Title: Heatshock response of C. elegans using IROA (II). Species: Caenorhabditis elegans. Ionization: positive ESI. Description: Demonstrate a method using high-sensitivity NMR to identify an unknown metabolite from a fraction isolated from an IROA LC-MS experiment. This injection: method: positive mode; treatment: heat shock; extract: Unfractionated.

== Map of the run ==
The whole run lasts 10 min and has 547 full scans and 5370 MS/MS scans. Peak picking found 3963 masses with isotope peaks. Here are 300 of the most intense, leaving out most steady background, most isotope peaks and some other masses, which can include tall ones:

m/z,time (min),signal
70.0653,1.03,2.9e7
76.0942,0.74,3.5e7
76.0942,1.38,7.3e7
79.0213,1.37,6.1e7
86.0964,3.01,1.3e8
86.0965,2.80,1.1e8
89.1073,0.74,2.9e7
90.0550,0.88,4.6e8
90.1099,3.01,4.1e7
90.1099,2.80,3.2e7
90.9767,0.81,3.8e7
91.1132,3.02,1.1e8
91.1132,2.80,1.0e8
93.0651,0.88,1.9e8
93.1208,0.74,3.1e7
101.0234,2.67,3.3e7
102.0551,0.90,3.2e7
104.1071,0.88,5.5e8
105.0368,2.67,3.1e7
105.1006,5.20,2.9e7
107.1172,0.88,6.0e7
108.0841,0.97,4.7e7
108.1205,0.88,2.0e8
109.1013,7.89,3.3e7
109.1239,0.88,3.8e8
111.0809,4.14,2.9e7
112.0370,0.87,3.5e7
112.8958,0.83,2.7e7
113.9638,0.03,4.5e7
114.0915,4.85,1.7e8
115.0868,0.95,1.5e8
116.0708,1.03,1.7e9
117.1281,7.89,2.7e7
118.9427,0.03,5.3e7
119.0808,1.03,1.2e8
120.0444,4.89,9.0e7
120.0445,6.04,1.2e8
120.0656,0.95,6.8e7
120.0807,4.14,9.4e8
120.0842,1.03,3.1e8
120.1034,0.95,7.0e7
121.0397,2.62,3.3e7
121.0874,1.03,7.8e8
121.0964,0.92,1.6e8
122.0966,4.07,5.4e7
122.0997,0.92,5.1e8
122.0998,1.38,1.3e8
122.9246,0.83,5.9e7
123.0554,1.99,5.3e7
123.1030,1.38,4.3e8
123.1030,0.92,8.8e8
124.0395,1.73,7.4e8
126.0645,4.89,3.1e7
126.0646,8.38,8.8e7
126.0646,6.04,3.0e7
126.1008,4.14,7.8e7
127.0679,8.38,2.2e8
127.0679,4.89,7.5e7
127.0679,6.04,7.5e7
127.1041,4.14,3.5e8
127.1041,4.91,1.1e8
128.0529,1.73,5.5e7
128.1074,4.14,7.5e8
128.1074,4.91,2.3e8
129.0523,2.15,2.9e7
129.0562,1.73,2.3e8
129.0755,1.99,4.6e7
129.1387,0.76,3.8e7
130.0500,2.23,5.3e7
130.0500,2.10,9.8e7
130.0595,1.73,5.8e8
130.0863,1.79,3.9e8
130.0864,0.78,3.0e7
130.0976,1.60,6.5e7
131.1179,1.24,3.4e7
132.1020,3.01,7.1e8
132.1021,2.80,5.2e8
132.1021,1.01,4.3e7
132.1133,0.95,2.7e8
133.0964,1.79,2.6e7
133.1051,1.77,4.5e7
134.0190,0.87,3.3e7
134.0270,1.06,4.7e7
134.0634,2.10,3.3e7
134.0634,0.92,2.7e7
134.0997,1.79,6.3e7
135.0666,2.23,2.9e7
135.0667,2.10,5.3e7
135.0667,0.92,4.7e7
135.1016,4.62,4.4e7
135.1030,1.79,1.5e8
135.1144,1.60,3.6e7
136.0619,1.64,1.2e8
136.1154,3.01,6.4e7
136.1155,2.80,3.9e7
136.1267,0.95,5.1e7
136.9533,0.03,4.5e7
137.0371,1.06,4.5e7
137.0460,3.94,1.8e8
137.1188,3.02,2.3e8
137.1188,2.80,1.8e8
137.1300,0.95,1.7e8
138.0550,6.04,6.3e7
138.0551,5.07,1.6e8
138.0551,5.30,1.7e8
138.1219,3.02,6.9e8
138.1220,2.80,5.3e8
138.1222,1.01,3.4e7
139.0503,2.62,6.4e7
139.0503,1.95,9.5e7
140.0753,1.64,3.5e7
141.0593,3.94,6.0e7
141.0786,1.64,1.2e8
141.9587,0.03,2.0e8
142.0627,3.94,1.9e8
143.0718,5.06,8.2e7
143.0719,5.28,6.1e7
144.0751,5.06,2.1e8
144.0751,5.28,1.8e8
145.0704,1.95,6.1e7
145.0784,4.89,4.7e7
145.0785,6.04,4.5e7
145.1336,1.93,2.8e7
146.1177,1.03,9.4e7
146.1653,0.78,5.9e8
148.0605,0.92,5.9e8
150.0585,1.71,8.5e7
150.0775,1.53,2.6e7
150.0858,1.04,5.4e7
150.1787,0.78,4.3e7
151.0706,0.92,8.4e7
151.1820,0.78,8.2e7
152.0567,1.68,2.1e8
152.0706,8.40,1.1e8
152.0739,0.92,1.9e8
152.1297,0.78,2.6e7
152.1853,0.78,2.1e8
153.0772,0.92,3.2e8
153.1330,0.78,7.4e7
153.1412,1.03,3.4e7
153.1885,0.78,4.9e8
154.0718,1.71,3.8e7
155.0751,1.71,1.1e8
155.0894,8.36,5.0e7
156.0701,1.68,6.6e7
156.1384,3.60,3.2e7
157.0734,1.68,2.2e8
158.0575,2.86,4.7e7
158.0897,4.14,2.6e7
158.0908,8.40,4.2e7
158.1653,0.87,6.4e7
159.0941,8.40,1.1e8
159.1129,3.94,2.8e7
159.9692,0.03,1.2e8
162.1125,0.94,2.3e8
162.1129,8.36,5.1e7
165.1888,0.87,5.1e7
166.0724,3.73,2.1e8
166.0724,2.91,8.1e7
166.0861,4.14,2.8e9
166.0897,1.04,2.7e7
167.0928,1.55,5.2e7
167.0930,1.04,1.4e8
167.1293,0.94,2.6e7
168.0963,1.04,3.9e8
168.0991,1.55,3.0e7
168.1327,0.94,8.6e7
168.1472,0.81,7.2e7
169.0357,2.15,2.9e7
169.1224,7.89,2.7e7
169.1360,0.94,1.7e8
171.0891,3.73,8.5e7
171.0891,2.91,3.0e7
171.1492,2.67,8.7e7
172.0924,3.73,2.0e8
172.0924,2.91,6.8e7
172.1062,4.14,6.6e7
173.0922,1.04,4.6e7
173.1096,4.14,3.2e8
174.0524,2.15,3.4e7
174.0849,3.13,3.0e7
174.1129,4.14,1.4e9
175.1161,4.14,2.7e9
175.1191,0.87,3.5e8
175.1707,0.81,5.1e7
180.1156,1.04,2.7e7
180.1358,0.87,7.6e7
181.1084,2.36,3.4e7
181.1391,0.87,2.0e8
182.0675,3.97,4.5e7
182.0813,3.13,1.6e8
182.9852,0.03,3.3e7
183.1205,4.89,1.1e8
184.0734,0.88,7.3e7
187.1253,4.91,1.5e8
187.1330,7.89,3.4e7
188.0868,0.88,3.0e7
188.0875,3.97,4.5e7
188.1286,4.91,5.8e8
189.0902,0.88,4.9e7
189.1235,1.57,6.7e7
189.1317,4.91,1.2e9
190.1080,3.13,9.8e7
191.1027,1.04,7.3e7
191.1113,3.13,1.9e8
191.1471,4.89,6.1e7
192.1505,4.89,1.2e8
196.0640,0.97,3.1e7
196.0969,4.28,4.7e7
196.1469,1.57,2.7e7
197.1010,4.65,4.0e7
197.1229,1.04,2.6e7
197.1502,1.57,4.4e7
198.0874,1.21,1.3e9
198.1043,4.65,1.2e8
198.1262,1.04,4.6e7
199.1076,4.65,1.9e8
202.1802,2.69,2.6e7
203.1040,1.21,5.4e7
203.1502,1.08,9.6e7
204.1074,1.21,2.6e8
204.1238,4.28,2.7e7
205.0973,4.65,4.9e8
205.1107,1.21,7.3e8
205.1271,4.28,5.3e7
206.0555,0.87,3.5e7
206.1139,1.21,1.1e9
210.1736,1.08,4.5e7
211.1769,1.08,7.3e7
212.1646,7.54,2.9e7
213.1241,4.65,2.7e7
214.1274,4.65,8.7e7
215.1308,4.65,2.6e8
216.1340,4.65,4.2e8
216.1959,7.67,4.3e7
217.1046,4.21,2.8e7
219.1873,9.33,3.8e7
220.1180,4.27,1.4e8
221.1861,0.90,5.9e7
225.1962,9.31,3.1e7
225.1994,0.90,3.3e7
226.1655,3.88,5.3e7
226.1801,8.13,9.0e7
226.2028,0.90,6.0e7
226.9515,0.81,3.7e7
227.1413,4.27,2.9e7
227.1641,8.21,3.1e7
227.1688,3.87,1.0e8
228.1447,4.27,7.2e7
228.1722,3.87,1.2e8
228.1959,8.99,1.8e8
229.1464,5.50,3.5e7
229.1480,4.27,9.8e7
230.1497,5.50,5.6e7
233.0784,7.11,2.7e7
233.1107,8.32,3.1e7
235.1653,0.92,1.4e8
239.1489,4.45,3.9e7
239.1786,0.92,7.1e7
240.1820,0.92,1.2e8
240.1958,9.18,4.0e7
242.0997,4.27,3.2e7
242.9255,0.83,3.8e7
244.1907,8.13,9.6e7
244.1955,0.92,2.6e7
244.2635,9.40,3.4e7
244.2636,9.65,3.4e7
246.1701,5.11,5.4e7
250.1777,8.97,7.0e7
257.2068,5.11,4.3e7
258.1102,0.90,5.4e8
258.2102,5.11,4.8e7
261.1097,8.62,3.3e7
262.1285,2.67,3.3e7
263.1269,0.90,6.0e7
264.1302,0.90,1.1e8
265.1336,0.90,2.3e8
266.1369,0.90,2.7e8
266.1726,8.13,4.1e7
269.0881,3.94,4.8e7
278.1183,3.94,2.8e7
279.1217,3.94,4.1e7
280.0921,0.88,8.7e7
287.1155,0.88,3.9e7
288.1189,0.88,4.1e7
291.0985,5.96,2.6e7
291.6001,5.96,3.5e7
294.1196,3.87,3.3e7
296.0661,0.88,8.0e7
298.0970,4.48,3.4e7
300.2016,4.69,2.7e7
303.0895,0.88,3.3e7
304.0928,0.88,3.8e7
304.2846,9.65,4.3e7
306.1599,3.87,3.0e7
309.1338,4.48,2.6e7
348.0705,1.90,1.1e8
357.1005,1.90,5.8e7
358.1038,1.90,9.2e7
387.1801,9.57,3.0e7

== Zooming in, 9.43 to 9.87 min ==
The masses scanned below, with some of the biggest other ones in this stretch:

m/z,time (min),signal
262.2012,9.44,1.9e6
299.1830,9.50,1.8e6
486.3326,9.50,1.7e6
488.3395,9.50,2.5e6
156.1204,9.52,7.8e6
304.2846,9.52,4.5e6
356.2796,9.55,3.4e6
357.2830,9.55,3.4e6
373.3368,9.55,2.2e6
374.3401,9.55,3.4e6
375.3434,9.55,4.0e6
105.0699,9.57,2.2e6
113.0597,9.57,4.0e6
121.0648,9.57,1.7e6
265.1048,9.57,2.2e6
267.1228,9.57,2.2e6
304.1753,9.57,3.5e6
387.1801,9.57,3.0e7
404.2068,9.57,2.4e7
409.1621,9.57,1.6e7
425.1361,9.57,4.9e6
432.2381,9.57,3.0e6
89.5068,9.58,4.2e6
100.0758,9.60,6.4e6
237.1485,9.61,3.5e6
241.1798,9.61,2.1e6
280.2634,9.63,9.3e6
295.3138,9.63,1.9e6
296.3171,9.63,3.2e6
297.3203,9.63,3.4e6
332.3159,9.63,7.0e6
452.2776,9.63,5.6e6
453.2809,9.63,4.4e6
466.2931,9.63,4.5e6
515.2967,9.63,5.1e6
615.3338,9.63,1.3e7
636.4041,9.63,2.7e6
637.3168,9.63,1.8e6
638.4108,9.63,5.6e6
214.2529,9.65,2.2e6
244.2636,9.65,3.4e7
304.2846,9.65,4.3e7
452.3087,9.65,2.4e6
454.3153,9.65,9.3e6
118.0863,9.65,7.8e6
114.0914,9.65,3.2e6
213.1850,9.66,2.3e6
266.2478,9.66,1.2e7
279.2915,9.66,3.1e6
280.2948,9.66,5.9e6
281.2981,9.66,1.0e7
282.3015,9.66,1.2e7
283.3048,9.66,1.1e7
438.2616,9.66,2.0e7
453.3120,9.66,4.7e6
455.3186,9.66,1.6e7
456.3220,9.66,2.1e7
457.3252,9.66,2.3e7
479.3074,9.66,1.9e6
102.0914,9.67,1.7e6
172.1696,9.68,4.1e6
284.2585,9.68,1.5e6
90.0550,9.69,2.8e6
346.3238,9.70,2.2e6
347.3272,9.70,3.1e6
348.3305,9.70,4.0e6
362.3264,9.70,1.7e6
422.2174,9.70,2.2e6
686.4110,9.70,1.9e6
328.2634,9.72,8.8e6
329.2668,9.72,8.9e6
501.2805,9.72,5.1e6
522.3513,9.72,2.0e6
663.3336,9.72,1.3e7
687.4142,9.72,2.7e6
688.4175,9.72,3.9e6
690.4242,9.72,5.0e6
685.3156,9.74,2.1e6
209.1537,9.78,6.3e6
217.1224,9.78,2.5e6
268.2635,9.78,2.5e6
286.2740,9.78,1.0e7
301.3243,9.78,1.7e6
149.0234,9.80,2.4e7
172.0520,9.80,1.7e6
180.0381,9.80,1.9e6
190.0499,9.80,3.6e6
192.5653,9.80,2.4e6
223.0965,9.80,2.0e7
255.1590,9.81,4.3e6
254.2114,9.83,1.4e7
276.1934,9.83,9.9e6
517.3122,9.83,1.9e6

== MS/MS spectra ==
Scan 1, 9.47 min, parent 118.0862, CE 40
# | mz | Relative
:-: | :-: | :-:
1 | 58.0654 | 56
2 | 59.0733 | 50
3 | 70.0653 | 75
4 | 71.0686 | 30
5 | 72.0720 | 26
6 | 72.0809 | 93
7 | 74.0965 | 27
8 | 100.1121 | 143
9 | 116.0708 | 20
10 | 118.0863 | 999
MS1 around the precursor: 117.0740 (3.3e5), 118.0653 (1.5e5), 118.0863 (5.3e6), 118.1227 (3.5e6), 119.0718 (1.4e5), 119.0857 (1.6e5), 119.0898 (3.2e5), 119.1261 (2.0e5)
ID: The ion is C5H12NO2+. Confidence 1.00.
Fragment ions:
58.0654 C3H8N+ loss of C2H4O2
70.0653 C4H8N+ loss of CH4O2
72.0809 C4H10N+ loss of CH2O2
74.0965 C4H12N+ loss of CO2
118.0863 C5H12NO2+ (precursor)

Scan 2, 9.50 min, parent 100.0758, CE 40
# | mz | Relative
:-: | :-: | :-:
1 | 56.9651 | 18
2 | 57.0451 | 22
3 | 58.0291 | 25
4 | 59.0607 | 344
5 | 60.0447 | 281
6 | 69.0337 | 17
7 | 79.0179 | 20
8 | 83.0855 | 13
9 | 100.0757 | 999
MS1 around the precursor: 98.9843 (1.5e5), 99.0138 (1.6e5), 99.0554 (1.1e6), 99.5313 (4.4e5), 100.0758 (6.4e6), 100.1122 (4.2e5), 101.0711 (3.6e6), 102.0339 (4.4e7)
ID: The ion is C5H10NO+.

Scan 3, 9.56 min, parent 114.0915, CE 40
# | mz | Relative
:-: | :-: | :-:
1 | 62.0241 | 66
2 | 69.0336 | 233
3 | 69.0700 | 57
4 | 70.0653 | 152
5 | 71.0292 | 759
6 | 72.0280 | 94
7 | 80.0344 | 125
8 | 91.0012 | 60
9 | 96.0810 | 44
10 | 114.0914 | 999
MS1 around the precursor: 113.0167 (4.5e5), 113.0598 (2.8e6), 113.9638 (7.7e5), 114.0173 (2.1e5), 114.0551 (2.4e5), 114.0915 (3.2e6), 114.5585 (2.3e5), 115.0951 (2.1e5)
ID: Ion C6H12NO+, likely [M+H]+ of C6H11NO; structure open.

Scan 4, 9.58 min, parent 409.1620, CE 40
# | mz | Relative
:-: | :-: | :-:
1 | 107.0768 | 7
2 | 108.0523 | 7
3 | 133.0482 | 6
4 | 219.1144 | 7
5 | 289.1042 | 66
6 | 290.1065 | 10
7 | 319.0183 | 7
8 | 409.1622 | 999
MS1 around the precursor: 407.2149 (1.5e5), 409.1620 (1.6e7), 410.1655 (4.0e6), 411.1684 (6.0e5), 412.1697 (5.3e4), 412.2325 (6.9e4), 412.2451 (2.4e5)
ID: Ion formula probably C22H26NaO6+. Confidence 0.73.
Fragment ions:
289.1042 C14H18NaO5+ loss of C8H8O
409.1622 C22H26NaO6+ (precursor)

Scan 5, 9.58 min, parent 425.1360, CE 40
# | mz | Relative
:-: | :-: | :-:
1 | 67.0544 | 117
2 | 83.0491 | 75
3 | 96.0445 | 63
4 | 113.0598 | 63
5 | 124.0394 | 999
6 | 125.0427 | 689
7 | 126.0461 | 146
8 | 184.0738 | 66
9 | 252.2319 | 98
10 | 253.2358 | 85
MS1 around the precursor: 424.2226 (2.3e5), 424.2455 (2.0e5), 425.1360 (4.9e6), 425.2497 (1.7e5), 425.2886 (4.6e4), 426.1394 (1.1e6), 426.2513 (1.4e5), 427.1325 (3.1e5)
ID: Appears at about the same time as scan 4, and together they fit one molecule, C22H26O6, as [M+Na]+ there and [M+K]+ here. The ion is then C22H26KO6+.

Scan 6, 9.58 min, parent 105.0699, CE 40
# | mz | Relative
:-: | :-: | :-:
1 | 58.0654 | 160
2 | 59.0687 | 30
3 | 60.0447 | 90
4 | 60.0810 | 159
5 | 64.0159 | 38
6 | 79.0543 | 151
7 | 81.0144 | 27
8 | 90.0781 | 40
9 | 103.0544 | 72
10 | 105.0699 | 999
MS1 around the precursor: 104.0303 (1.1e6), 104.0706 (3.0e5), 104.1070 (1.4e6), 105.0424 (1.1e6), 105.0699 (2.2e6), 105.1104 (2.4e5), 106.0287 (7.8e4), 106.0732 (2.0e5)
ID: The ion is C8H9+. May be an in-source fragment.

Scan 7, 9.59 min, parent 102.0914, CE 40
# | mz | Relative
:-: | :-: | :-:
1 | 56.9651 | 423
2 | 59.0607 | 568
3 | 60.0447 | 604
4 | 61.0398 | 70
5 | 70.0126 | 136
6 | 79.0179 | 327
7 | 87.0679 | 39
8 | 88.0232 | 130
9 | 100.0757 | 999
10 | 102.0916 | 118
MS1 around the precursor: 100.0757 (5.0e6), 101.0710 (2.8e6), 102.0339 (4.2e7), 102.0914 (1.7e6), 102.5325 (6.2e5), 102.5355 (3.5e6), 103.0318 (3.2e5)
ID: The ion is C5H12NO+. The spectrum may be mixed.

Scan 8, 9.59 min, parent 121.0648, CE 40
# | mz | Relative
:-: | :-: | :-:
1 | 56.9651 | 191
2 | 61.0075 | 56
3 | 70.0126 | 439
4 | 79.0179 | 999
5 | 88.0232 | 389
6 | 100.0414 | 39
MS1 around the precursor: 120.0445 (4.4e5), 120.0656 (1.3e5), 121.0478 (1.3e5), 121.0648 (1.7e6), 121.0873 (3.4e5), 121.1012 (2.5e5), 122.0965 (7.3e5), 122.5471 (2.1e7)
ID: The ion is C8H9O+. Some main peaks are unassigned, so the spectrum may be mixed.

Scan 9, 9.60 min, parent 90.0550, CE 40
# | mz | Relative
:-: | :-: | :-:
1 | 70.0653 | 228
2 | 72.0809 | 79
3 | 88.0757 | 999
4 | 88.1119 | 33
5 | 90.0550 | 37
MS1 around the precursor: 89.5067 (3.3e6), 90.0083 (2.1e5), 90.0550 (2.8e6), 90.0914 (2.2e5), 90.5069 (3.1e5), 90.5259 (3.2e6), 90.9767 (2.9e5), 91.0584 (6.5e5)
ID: Not annotated. The spectrum may be mixed.

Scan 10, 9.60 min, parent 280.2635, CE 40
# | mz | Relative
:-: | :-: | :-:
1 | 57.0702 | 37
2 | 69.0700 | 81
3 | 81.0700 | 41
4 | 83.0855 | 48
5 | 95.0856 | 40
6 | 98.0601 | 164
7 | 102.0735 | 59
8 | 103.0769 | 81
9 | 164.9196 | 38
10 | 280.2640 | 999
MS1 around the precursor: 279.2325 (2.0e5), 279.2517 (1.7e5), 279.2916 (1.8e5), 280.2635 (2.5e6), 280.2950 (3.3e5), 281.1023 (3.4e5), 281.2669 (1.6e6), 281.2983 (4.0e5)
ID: Fragments with one fitting formula: 98.0601 C5H8NO+, 95.0856 C7H11+, 83.0855 C6H11+, 81.0700 C6H9+, 69.0700 C5H9+, 57.0702 C4H9+.

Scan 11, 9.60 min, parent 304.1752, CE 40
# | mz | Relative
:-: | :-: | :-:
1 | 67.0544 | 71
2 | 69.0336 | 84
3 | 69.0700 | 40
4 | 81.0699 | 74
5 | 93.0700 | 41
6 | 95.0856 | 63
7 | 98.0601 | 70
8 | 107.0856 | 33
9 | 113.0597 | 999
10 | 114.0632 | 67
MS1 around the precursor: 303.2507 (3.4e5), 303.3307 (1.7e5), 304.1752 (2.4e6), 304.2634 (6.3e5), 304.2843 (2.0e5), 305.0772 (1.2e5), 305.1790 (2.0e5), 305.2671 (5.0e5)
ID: [M+NH4]+ of C14H22O6; best candidate, uncertain: C=C(C)C(=O)OCCOCCOCCOC(=O)C(=C)C. Confidence 0.69.
Fragment ions:
67.0544 C5H7+
69.0336 C4H5O+
81.0699 C6H9+
93.0700 C7H9+
95.0856 C7H11+
113.0597 C6H9O2+ loss of C8H17NO4
Possible structures for C14H22O6 [M+NH4]+ (probability):
0.69 C=C(C)C(=O)OCCOCCOCCOC(=O)C(=C)C
0.31 something else

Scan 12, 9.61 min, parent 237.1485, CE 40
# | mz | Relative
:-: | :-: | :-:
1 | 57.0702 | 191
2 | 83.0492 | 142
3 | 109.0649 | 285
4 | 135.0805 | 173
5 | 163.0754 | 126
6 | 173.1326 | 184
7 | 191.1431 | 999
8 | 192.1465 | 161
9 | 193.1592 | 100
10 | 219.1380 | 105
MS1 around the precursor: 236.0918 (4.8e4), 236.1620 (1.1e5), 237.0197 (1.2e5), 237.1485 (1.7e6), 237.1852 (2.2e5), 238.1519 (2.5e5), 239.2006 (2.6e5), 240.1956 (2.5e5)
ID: The ion is C14H21O3+. Confidence 1.00.
Fragment ions:
57.0702 C4H9+ loss of C10H12O3
83.0492 C5H7O+ loss of C9H14O2
109.0649 C7H9O+ loss of C7H12O2
135.0805 C9H11O+ loss of C5H10O2
163.0754 C10H11O2+ loss of C4H10O
173.1326 C13H17+ loss of CH2O2 + H2O
191.1431 C13H19O+ loss of CH2O2
193.1592 C13H21O+ loss of CO2
219.1380 C14H19O2+ loss of H2O

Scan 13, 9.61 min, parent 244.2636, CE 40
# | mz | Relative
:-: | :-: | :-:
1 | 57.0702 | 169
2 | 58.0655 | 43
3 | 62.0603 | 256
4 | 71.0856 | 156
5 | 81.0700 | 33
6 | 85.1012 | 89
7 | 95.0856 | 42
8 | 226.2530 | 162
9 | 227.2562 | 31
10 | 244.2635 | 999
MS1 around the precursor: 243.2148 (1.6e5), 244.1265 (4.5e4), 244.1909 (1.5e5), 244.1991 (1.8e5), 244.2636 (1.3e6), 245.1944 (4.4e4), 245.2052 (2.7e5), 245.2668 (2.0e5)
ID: The ion is C15H34NO+. Confidence 1.00.
Fragment ions:
57.0702 C4H9+ loss of C11H25NO
58.0655 C3H8N+ loss of C12H26O
62.0603 C2H8NO+ loss of C13H26
71.0856 C5H11+ loss of C10H23NO
81.0700 C6H9+
85.1012 C6H13+ loss of C9H21NO
95.0856 C7H11+
226.2530 C15H32N+ loss of H2O
244.2635 C15H34NO+ (precursor)

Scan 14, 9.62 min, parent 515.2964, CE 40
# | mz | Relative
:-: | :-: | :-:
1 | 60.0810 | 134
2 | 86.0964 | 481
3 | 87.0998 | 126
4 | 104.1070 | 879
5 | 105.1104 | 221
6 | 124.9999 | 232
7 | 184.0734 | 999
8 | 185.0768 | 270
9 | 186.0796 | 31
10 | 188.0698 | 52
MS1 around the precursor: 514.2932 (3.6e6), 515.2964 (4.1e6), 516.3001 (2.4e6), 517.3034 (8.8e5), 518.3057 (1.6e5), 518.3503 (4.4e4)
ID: Fragments with one fitting formula: 104.1070 C5H14NO+, 86.0964 C5H12N+, 60.0810 C3H10N+.

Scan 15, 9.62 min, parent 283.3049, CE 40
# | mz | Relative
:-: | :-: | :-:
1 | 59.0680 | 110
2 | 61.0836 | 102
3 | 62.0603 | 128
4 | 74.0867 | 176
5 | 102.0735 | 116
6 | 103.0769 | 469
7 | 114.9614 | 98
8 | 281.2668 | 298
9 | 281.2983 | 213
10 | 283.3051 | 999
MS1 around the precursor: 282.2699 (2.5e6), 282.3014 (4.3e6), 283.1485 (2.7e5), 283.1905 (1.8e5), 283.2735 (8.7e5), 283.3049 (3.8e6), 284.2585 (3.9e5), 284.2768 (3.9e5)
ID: Fragments with one fitting formula: 62.0603 C2H8NO+.

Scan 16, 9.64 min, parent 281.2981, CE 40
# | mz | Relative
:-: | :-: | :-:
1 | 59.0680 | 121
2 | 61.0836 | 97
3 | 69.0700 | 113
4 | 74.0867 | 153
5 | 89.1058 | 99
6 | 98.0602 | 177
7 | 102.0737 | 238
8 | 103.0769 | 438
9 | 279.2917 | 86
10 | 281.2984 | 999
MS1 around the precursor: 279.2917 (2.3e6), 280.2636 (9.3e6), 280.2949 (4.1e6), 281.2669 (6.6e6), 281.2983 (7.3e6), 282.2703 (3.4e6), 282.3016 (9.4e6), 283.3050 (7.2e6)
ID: Fragments with one fitting formula: 69.0700 C5H9+.

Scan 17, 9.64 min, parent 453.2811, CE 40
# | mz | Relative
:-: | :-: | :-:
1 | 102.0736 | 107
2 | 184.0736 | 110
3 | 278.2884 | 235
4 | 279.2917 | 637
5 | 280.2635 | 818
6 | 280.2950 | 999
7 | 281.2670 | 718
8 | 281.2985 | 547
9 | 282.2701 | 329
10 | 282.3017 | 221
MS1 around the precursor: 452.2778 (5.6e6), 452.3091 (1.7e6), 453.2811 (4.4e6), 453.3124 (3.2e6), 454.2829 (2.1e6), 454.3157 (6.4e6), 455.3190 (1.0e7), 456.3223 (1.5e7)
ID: Unassigned.

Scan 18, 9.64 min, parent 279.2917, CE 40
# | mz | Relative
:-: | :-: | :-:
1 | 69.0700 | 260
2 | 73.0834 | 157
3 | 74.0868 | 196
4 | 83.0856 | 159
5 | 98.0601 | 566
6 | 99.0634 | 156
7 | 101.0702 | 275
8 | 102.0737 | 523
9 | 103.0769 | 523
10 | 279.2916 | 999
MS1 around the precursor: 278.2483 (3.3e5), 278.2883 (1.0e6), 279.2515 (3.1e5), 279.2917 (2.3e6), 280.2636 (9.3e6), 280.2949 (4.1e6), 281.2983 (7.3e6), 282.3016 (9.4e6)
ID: Fragments with one fitting formula: 69.0700 C5H9+.

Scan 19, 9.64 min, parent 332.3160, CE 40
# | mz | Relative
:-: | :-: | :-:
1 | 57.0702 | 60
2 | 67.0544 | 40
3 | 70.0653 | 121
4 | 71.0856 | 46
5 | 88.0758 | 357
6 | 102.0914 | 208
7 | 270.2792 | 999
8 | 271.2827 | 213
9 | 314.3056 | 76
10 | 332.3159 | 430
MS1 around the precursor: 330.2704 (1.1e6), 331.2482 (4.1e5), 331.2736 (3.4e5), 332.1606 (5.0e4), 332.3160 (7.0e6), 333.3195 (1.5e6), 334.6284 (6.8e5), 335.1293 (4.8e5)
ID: The ion is C19H42NO3+. Confidence 0.99.
Fragment ions:
57.0702 C4H9+
70.0653 C4H8N+
71.0856 C5H11+
88.0758 C4H10NO+
102.0914 C5H12NO+
270.2792 C17H36NO+ loss of C2H6O2
314.3056 C19H40NO2+ loss of H2O
332.3159 C19H42NO3+ (precursor)

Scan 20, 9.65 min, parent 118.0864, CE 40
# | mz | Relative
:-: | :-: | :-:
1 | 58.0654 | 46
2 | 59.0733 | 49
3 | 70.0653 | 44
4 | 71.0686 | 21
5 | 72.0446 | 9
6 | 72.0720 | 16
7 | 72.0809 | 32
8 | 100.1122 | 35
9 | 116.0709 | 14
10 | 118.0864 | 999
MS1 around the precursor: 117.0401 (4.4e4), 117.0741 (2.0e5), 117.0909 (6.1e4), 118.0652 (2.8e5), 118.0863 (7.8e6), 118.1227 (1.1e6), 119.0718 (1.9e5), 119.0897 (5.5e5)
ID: The ion is C5H12NO2+. Confidence 1.00. Likely class: Carboxylic acids and derivatives.
Fragment ions:
58.0654 C3H8N+ loss of C2H4O2
70.0653 C4H8N+ loss of CH4O2
72.0446 C3H6NO+ loss of C2H6O
72.0809 C4H10N+ loss of CH2O2
118.0864 C5H12NO2+ (precursor)

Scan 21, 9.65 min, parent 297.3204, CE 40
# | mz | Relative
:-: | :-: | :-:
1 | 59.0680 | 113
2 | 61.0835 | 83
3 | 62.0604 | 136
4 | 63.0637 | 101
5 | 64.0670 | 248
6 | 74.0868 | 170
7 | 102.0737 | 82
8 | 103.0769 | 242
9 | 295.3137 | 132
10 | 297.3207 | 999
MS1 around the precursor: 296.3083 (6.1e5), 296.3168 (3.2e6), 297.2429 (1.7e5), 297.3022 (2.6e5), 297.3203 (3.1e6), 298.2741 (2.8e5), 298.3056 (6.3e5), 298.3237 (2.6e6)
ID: Fragments with one fitting formula: 62.0604 C2H8NO+.

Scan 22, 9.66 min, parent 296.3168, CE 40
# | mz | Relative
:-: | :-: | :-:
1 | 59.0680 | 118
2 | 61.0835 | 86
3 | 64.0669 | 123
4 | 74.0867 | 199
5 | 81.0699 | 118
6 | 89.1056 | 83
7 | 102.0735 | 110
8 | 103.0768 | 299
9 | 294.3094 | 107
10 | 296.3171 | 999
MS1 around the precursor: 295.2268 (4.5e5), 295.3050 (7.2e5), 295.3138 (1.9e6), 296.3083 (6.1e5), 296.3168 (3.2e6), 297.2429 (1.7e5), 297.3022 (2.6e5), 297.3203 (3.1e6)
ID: Fragments with one fitting formula: 81.0699 C6H9+.

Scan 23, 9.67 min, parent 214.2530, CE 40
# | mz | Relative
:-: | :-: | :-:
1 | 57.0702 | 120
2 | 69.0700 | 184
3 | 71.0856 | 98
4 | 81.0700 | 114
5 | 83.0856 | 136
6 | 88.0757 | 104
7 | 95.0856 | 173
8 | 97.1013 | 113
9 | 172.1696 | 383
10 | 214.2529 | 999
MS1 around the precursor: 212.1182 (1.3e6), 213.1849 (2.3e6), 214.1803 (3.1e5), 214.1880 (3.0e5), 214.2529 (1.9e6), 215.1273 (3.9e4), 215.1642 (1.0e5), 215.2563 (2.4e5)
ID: Ion formula probably C14H32N+.

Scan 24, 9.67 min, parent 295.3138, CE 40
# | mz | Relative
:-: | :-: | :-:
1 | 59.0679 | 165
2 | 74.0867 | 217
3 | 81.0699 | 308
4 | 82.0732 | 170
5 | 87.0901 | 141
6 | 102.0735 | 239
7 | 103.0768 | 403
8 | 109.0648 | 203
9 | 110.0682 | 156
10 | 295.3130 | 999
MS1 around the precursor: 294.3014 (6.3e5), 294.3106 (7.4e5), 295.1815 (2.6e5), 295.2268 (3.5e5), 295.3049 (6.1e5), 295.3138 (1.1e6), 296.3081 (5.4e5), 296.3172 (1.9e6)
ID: Fragments with one fitting formula: 81.0699 C6H9+. The spectrum may be mixed.

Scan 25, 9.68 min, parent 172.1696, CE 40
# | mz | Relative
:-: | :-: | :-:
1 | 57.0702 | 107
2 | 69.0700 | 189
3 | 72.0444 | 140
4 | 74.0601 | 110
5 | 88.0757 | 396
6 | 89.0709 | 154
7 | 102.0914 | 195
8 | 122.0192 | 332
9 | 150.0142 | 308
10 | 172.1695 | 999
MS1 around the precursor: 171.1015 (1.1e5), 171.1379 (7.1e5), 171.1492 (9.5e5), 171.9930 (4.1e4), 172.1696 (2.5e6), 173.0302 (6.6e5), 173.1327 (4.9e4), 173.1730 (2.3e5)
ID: The ion is C10H22NO+. Confidence 1.00.
Fragment ions:
57.0702 C4H9+ loss of C6H13NO
69.0700 C5H9+ loss of C5H13NO
72.0444 C3H6NO+ loss of C7H16
74.0601 C3H8NO+ loss of C7H14
88.0757 C4H10NO+ loss of C6H12
102.0914 C5H12NO+ loss of C5H10
172.1695 C10H22NO+ (precursor)

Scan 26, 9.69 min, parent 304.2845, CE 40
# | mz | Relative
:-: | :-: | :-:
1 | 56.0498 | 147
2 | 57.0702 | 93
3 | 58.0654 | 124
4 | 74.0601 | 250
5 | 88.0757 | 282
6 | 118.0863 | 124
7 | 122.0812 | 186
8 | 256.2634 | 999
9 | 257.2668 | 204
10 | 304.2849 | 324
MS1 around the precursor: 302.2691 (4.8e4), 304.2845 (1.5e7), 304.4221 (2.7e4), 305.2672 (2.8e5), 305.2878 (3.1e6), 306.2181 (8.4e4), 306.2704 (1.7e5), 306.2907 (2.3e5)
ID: The ion is C17H38NO3+. Confidence 0.98. Likely class: Organonitrogen compounds.
Fragment ions:
56.0498 C3H6N+
57.0702 C4H9+
58.0654 C3H8N+
74.0601 C3H8NO+
88.0757 C4H10NO+
118.0863 C5H12NO2+ loss of C12H26O
122.0812 C4H12NO3+ loss of C13H26
256.2634 C16H34NO+ loss of CH4O2
304.2849 C17H38NO3+ (precursor)

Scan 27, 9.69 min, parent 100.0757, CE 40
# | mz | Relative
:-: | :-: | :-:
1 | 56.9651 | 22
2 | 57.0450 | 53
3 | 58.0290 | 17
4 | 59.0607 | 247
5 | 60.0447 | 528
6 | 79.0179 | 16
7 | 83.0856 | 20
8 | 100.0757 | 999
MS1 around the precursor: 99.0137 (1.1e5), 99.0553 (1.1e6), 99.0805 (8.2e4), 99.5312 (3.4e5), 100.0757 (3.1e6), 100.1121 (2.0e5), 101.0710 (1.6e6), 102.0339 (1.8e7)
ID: The ion is C5H10NO+. Confidence 1.00.
Fragment ions:
60.0447 C2H6NO+ loss of C3H4
100.0757 C5H10NO+ (precursor)

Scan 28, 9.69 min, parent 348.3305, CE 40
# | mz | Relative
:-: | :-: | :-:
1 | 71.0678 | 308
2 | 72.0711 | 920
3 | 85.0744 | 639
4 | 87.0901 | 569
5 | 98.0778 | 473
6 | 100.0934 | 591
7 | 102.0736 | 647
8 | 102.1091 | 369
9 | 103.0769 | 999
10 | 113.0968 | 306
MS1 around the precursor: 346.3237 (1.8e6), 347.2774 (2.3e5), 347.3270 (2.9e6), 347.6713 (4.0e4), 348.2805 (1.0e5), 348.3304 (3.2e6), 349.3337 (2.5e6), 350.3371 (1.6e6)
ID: Unassigned.

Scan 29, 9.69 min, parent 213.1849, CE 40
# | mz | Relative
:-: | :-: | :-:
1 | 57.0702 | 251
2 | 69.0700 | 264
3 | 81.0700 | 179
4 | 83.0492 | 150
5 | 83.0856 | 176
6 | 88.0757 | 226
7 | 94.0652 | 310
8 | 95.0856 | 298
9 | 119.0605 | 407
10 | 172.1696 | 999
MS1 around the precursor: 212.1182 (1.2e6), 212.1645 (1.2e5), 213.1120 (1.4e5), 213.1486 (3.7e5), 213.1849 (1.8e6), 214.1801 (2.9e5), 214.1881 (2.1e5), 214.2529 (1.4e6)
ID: Ion formula probably C13H25O2+. Some main peaks are unassigned, so the spectrum may be mixed.

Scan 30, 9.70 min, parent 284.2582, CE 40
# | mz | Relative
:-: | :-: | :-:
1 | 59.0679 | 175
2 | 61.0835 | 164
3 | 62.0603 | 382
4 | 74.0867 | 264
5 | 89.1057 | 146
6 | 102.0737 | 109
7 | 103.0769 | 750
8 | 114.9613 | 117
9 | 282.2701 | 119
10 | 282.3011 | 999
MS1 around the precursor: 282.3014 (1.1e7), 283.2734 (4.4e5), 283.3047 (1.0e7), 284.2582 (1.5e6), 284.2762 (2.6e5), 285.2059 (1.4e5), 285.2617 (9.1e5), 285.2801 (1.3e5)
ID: Fragments with one fitting formula: 62.0603 C2H8NO+.

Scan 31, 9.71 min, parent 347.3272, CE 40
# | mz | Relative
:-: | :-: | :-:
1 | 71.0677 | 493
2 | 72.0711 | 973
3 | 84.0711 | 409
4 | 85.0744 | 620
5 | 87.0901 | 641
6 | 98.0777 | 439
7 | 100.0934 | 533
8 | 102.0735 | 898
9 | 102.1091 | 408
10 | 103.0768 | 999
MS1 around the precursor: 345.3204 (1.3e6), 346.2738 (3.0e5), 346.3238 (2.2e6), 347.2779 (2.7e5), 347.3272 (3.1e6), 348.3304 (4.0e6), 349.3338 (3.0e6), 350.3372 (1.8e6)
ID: No annotation.

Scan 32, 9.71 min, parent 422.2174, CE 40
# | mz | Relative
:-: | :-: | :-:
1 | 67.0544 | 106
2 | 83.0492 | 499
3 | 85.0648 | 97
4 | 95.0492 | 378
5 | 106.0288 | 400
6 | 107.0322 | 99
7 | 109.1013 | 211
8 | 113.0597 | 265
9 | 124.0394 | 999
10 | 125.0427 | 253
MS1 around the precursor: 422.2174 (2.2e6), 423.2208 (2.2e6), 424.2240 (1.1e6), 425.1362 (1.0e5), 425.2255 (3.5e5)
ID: Fragments with one fitting formula: 124.0394 C6H6NO2+, 113.0597 C6H9O2+, 109.1013 C8H13+, 95.0492 C6H7O+, 85.0648 C5H9O+, 83.0492 C5H7O+, 67.0544 C5H7+.

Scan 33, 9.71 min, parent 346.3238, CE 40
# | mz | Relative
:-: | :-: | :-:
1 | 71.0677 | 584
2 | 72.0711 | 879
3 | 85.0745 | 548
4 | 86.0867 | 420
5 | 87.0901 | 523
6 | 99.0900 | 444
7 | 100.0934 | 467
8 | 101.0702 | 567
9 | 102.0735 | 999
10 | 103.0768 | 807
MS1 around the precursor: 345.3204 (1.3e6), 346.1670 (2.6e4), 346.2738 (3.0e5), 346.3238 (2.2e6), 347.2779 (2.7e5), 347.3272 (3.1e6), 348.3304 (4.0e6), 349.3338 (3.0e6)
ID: Unassigned.

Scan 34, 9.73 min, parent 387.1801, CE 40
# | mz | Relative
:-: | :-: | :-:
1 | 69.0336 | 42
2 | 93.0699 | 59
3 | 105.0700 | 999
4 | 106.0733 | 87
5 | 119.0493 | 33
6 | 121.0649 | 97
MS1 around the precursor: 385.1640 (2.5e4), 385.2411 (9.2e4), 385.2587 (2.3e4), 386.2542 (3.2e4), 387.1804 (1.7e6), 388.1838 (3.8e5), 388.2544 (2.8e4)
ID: Comes out with scan 4, and the two masses fit one molecule, C22H26O6, as [M+Na]+ there and [M+H]+ here. The ion is then C22H27O6+.
Fragment ions:
69.0336 C4H5O+
93.0699 C7H9+
105.0700 C8H9+
121.0649 C8H9O+

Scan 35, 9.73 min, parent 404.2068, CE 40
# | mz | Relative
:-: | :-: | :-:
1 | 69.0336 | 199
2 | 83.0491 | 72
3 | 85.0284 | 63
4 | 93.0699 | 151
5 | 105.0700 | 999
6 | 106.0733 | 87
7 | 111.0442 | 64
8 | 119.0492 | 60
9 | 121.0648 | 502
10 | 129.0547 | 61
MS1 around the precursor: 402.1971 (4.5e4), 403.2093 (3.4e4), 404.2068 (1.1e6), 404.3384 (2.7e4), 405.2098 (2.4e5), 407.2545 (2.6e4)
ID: Appears at about the same time as scan 4, and together they fit one molecule, C22H26O6, as [M+Na]+ there and [M+NH4]+ here. The ion is then C22H30NO6+.
Fragment ions:
69.0336 C4H5O+
83.0491 C5H7O+
85.0284 C4H5O2+
93.0699 C7H9+
105.0700 C8H9+
111.0442 C6H7O2+
119.0492 C8H7O+
121.0648 C8H9O+
129.0547 C6H9O3+

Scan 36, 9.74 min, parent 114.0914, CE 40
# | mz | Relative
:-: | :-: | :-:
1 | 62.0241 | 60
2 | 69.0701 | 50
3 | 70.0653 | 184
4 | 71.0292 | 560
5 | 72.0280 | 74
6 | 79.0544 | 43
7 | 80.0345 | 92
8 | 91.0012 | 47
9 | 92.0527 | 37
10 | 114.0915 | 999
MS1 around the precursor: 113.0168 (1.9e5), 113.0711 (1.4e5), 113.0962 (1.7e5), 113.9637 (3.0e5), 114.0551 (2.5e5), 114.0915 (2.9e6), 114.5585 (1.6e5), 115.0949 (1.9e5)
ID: Ion C6H12NO+, likely [M+H]+ of C6H11NO; structure open.

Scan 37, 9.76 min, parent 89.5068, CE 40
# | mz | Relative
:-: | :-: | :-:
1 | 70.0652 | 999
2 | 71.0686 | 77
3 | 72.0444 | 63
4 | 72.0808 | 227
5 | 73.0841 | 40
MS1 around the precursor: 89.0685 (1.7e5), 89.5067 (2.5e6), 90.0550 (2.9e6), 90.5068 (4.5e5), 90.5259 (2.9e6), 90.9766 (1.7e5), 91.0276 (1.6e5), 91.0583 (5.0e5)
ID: Unknown. The spectrum may be mixed.

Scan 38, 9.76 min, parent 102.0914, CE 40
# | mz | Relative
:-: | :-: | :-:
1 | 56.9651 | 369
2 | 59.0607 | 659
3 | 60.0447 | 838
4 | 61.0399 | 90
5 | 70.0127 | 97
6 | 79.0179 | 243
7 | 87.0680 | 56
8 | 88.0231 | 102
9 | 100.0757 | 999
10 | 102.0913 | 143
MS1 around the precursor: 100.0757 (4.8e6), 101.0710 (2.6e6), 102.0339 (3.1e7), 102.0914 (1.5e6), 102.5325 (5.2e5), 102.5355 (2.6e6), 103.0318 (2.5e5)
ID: The ion is C5H12NO+. The spectrum may be mixed.

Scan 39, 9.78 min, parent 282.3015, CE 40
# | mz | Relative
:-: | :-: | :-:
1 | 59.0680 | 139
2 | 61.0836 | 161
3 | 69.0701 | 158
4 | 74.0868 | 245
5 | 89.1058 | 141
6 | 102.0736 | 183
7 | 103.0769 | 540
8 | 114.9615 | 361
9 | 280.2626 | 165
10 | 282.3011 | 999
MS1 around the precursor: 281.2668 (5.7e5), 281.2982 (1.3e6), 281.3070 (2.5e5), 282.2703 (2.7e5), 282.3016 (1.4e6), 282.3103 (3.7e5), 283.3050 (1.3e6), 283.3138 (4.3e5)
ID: Fragments with one fitting formula: 69.0701 C5H9+.

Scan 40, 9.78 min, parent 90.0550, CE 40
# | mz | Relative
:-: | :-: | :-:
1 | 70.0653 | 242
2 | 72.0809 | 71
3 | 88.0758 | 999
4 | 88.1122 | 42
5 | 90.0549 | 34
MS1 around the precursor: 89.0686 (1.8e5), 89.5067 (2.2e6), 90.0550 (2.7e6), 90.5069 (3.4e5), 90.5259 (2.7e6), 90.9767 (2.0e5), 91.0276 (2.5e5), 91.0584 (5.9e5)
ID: No confident match or formula. The spectrum may be mixed.

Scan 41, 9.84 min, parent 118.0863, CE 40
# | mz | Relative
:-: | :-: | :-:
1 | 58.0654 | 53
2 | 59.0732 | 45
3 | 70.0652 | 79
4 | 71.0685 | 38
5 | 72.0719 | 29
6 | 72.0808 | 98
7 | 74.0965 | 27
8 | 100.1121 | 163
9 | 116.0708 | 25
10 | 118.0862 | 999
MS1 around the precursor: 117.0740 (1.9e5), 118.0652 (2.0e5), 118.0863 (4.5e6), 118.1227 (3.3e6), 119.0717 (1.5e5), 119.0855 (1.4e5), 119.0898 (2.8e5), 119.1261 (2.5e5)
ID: The ion is C5H12NO2+. Confidence 1.00. Likely class: Carboxylic acids and derivatives.
Fragment ions:
58.0654 C3H8N+ loss of C2H4O2
70.0652 C4H8N+ loss of CH4O2
72.0808 C4H10N+ loss of CH2O2
74.0965 C4H12N+ loss of CO2
118.0862 C5H12NO2+ (precursor)

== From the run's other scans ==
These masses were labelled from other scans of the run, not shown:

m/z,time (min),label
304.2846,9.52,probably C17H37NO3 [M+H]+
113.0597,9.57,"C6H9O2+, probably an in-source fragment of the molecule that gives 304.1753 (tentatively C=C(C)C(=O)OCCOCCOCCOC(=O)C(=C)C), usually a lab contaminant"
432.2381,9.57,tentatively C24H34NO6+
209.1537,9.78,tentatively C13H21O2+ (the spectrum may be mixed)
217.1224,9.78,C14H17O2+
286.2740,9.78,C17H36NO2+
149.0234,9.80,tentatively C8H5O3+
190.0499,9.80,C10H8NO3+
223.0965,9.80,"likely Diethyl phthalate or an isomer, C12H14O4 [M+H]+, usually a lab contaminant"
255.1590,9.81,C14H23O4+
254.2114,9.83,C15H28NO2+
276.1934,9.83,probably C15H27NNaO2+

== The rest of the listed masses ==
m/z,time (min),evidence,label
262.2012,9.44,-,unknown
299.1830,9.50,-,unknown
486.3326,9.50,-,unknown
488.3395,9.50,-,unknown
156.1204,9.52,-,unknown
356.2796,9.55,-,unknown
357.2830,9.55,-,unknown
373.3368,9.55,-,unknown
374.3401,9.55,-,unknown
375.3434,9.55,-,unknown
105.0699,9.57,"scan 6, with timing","C8H9+, probably an in-source fragment of the molecule that gives 387.1801 (C22H26O6)"
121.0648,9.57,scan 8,probably C8H9O+ (the spectrum may be mixed)
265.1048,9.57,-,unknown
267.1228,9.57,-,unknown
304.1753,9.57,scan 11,"tentatively C=C(C)C(=O)OCCOCCOCCOC(=O)C(=C)C, C14H22O6 [M+NH4]+, usually a lab contaminant"
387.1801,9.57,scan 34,"C22H27O6+, which with 409.1621, 404.2068, 425.1361 and 105.0699 fits [M+H]+ of C22H26O6"
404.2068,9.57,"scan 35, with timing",probably [M+NH4]+ of the molecule that gives 387.1801 (C22H26O6)
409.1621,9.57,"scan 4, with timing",probably [M+Na]+ of the molecule that gives 387.1801 (C22H26O6)
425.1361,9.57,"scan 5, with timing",probably [M+K]+ of the molecule that gives 387.1801 (C22H26O6)
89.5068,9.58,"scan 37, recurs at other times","unknown (perhaps background, or a peak's tail)"
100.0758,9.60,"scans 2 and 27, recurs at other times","probably C5H10NO+ (perhaps background, or a peak's tail)"
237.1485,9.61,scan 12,C14H21O3+
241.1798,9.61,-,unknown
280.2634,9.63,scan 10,unknown
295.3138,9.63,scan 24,unknown
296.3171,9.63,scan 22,unknown
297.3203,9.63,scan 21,unknown
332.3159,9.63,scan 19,C19H42NO3+
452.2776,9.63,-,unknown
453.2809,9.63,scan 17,unknown
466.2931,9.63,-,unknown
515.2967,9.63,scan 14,unknown
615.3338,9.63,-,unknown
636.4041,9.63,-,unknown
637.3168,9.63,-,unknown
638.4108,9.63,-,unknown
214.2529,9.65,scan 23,tentatively C14H32N+
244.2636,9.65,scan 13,C15H34NO+
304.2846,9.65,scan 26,C17H38NO3+
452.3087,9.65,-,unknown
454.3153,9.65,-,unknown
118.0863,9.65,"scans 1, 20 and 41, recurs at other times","C5H12NO2+ (perhaps background, or a peak's tail)"
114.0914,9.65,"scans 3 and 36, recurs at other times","probably C6H11NO [M+H]+ (perhaps background, or a peak's tail)"
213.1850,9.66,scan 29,tentatively C13H25O2+ (the spectrum may be mixed)
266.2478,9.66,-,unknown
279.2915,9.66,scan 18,unknown
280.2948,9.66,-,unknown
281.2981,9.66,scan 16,unknown
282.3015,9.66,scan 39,unknown
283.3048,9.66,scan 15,unknown
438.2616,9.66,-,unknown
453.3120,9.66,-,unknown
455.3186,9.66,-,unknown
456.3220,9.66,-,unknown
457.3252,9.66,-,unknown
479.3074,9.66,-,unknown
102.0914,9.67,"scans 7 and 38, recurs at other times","probably C5H12NO+ (the spectrum may be mixed) (perhaps background, or a peak's tail)"
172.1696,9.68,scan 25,C10H22NO+
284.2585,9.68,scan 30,unknown
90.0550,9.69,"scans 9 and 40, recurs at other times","unknown (perhaps background, or a peak's tail)"
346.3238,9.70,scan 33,unknown
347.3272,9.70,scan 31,unknown
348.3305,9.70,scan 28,unknown
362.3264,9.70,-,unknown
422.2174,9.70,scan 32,unknown
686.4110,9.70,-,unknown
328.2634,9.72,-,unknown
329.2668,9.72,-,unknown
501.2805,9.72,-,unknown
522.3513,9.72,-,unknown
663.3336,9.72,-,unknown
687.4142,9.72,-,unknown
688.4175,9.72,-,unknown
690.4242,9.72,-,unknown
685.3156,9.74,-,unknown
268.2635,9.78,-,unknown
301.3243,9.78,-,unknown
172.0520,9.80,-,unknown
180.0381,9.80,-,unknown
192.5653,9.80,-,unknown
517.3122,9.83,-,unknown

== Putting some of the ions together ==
- At 9.57 min, 2 masses probably come from one molecule, tentatively C=C(C)C(=O)OCCOCCOCCOC(=O)C(=C)C (C14H22O6), usually a lab contaminant: 304.1753 [M+NH4]+ and 113.0597 fragment.
- At 9.57 min, 5 masses probably come from one molecule, C22H26O6: 387.1801 [M+H]+, 409.1621 [M+Na]+, 404.2068 [M+NH4]+, 425.1361 [M+K]+ and 105.0699 fragment.